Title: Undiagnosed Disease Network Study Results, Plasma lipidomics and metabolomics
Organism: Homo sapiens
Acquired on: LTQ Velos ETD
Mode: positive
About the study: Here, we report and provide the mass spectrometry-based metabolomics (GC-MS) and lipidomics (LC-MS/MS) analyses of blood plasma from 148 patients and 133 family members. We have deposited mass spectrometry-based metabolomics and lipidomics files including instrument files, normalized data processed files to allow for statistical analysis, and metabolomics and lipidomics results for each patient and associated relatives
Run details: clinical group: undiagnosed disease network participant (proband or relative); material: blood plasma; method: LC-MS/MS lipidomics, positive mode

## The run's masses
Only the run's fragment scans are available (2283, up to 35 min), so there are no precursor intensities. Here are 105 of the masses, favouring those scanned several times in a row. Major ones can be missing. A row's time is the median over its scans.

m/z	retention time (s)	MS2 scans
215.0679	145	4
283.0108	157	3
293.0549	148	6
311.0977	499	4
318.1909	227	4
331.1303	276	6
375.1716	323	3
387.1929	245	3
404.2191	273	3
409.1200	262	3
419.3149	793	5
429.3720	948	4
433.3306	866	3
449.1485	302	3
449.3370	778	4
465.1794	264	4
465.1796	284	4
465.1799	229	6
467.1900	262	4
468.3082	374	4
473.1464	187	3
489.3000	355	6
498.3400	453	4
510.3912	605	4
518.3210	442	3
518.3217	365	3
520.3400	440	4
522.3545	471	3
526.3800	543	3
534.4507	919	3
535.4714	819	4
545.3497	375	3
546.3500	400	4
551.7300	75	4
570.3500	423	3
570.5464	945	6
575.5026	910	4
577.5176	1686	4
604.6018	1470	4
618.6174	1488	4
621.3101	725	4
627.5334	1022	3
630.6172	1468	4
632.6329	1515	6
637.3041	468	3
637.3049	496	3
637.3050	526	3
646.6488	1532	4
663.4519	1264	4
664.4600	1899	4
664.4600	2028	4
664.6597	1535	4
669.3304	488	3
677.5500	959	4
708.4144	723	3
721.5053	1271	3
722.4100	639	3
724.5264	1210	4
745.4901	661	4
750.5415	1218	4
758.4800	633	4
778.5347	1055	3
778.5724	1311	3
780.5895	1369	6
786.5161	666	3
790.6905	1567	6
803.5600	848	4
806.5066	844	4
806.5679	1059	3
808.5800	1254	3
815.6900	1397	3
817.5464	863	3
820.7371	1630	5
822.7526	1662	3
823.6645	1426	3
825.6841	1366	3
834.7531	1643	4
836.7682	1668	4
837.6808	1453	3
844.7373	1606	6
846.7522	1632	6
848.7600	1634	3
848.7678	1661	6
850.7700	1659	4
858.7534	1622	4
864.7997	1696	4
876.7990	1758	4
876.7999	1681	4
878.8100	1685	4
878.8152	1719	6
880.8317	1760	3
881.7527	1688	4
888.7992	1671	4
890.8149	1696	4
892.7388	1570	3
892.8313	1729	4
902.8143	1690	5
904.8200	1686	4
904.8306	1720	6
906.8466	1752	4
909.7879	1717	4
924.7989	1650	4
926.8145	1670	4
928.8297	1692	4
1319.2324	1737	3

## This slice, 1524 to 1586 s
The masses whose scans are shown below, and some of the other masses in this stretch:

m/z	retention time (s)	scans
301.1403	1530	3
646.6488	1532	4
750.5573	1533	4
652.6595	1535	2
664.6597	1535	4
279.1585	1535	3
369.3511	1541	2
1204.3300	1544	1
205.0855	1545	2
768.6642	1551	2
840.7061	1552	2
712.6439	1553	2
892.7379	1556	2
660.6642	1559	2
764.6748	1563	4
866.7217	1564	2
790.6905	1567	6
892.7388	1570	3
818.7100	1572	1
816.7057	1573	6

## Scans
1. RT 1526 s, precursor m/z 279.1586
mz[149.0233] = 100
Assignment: Tentatively Dibutyl phthalate, CCCCOC(=O)c1ccccc1C(=O)OCCCC or a related isomer (C16H22O4, [M+H]+). Likely class: Benzene and substituted derivatives.
Peak assignments:
m/z 149.0233 C8H5O3+

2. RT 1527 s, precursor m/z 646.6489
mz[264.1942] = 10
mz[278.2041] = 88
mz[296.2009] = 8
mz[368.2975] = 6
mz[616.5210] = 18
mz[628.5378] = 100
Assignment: Ion formula C43H84NO2+; adduct and structure open. A better scan would help confirm this. Much of the strong signal is not assigned to this ion.

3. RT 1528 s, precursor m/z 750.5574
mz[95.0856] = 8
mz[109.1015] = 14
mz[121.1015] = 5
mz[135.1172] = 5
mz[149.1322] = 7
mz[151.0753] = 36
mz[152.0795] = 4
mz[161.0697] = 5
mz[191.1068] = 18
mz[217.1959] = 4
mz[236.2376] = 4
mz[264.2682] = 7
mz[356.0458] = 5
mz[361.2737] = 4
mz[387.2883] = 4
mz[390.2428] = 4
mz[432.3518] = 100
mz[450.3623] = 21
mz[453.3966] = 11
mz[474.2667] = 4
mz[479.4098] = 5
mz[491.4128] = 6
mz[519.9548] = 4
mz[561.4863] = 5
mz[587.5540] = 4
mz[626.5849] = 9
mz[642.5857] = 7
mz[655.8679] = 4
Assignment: By mass alone: 149.1322 C11H17+, 121.1015 C9H13+, 109.1015 C8H13+, 95.0856 C7H11+. Formula: undetermined. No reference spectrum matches.

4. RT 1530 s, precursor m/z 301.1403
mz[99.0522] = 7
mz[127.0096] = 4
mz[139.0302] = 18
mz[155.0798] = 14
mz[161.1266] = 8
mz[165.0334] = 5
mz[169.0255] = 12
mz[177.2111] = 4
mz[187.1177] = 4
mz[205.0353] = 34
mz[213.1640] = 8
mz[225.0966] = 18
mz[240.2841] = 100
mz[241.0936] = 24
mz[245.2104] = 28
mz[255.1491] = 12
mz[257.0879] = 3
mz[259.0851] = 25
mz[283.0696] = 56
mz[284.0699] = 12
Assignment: Best ion formula, uncertain: C16H22NaO4+. A better scan would help confirm this.

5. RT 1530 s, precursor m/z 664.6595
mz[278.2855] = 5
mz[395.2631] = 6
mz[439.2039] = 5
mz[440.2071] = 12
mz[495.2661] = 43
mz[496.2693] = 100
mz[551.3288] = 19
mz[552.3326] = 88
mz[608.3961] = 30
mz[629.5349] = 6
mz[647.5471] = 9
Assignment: Best ion formula, uncertain: C43H86NO3+. Much of the strong signal is not assigned to this ion.

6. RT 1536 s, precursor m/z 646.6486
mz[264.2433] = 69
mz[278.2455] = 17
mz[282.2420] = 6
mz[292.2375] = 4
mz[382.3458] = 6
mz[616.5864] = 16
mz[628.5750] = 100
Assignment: Best ion formula, uncertain: C43H84NO2+. A better scan would help confirm this. Much of the strong signal is not assigned to this ion.

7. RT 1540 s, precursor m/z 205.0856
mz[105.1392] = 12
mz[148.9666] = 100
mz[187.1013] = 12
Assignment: Best ion formula, uncertain: C12H13O3+. A better scan would help confirm this. Much of the strong signal is not assigned to this ion.

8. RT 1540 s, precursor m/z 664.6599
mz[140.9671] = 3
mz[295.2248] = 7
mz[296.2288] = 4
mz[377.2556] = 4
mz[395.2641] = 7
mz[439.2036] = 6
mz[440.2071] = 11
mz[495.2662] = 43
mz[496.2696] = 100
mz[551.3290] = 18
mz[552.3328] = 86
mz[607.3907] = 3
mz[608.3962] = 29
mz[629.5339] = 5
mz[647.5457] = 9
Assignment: Best ion formula, uncertain: C43H86NO3+. Much of the strong signal is not assigned to this ion.

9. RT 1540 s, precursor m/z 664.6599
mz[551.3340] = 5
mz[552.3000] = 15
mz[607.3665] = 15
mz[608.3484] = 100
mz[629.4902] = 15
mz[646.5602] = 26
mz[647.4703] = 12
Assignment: Best ion formula, uncertain: C43H86NO3+. A better scan would help confirm this. Much of the strong signal is not assigned to this ion.

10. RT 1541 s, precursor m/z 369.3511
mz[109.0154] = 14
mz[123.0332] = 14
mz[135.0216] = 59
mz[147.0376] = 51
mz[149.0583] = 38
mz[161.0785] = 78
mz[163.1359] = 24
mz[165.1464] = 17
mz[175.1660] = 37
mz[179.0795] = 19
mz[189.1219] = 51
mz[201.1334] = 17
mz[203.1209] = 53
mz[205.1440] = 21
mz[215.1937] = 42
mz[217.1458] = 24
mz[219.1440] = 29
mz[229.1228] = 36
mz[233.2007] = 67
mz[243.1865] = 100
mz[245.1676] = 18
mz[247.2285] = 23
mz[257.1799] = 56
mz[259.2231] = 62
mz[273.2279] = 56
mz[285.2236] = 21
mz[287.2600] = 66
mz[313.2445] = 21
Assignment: Ion formula C27H45+; adduct and structure open. A better scan would help confirm this. Much of the strong signal is not assigned to this ion.

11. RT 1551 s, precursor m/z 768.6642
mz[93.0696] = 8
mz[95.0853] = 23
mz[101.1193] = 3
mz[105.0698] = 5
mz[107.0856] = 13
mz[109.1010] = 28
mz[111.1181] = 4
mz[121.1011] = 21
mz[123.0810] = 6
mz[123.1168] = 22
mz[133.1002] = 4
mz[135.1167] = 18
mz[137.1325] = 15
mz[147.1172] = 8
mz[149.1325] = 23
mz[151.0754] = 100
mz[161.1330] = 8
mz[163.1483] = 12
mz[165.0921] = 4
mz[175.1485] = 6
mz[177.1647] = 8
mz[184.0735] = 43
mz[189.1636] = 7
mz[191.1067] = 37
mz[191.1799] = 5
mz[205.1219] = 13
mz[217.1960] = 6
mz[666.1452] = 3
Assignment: By mass alone: 163.1483 C12H19+, 161.1330 C12H17+, 149.1325 C11H17+, 147.1172 C11H15+, 137.1325 C10H17+, 135.1167 C10H15+, 123.1168 C9H15+, 123.0810 C8H11O+, 121.1011 C9H13+, 109.1010 C8H13+, 107.0856 C8H11+, 105.0698 C8H9+, 95.0853 C7H11+, 93.0696 C7H9+. Formula: undetermined. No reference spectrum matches.

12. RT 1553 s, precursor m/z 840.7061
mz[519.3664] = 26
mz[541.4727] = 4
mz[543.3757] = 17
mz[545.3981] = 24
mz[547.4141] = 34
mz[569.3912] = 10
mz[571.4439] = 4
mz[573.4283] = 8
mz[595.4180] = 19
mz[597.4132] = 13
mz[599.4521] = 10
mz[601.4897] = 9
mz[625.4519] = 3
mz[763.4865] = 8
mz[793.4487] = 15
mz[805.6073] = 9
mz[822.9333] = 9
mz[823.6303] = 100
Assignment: Best ion formula, uncertain: C53H94NO6+. Much of the strong signal is not assigned to this ion.

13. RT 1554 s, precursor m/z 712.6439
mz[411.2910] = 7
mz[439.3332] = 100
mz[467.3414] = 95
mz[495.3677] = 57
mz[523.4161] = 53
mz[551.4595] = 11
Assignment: Best ion formula, uncertain: C43H86NO6+. Much of the strong signal is not assigned to this ion.

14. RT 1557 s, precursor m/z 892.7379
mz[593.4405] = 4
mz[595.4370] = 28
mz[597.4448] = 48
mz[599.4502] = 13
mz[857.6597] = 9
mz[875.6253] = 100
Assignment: Best ion formula, uncertain: C57H98NO6+. Much of the strong signal is not assigned to this ion.

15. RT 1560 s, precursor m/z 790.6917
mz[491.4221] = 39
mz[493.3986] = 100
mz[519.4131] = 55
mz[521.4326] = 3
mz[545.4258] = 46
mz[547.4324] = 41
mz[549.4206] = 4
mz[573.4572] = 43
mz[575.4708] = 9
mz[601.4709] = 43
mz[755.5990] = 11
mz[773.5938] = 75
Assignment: Best ion formula, uncertain: C49H92NO6+. A better scan would help confirm this. Much of the strong signal is not assigned to this ion.

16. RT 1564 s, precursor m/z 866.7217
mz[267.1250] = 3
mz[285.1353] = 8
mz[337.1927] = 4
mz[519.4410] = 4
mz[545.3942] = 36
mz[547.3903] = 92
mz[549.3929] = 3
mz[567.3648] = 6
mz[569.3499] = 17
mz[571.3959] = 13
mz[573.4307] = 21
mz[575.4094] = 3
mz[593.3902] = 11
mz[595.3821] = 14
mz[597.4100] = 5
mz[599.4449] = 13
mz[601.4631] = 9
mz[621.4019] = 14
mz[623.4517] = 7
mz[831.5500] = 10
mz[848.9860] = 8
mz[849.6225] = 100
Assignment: Best ion formula, uncertain: C55H96NO6+. Much of the strong signal is not assigned to this ion.

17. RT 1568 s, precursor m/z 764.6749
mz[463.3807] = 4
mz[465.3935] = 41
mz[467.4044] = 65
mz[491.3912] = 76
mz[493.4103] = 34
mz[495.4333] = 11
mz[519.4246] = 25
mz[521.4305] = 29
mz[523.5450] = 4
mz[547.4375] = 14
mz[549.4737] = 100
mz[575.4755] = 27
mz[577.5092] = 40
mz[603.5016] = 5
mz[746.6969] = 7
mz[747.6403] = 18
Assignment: Ion formula C47H90NO6+; adduct and structure open.

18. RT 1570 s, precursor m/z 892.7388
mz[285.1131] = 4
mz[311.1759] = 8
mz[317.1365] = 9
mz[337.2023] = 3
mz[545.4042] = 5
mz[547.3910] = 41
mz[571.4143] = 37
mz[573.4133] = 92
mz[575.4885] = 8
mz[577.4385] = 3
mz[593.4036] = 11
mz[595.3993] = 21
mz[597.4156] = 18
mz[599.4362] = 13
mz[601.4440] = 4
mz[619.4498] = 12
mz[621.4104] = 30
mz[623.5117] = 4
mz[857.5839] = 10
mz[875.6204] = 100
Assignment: Best ion formula, uncertain: C57H98NO6+.

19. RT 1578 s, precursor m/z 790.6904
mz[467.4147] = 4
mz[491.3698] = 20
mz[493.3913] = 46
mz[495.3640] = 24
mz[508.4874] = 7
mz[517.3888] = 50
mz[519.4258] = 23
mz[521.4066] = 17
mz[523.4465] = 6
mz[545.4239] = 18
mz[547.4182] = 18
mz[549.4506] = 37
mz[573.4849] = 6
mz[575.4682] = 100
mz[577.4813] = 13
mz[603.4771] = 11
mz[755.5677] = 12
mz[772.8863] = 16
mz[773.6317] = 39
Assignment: Likely formula C49H88O6 ([M+NH4]+, ion C49H92NO6+).

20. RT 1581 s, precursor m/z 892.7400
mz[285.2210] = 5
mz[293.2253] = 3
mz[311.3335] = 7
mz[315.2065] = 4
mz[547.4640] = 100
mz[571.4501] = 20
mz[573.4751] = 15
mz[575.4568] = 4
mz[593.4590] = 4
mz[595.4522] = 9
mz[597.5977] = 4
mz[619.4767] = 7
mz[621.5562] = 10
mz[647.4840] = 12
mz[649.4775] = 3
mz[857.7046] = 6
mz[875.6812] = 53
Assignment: Best ion formula, uncertain: C57H98NO6+. A better scan would help confirm this.

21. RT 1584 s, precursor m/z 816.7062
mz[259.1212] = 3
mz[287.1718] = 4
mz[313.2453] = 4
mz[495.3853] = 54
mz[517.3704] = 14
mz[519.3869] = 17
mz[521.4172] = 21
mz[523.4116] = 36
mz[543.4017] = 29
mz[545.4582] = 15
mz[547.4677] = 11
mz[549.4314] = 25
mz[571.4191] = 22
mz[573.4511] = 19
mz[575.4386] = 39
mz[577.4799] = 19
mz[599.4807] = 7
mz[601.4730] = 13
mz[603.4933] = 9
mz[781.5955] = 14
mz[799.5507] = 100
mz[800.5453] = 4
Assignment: Best ion formula, uncertain: C51H94NO6+. Much of the strong signal is not assigned to this ion.

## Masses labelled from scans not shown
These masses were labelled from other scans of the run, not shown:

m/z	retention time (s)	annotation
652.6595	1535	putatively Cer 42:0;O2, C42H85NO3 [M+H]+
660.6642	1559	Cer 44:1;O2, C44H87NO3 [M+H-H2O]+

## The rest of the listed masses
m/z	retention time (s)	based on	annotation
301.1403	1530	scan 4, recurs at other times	tentatively C16H22NaO4+ (perhaps background, or a peak's tail)
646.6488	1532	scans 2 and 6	probably C43H84NO2+ (the spectrum may be mixed)
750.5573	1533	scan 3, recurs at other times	unknown (perhaps background, or a peak's tail)
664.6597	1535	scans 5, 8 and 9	tentatively C43H86NO3+ (the spectrum may be mixed)
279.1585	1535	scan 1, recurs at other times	tentatively Dibutyl phthalate or an isomer, C16H22O4 [M+H]+, usually a lab contaminant (perhaps background, or a peak's tail)
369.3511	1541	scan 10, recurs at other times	probably C27H45+ (the spectrum may be mixed) (perhaps background, or a peak's tail)
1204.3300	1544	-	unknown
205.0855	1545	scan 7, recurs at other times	tentatively C12H13O3+ (the spectrum may be mixed) (perhaps background, or a peak's tail)
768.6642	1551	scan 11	unknown
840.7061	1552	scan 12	tentatively C53H94NO6+ (the spectrum may be mixed)
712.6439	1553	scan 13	tentatively C43H86NO6+ (the spectrum may be mixed)
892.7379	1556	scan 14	tentatively C57H98NO6+ (the spectrum may be mixed)
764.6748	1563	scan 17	probably C47H90NO6+
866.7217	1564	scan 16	tentatively C55H96NO6+ (the spectrum may be mixed)
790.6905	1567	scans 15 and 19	probably C49H88O6 [M+NH4]+
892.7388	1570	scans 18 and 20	tentatively C57H98NO6+
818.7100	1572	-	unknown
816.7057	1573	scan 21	tentatively C51H94NO6+ (the spectrum may be mixed)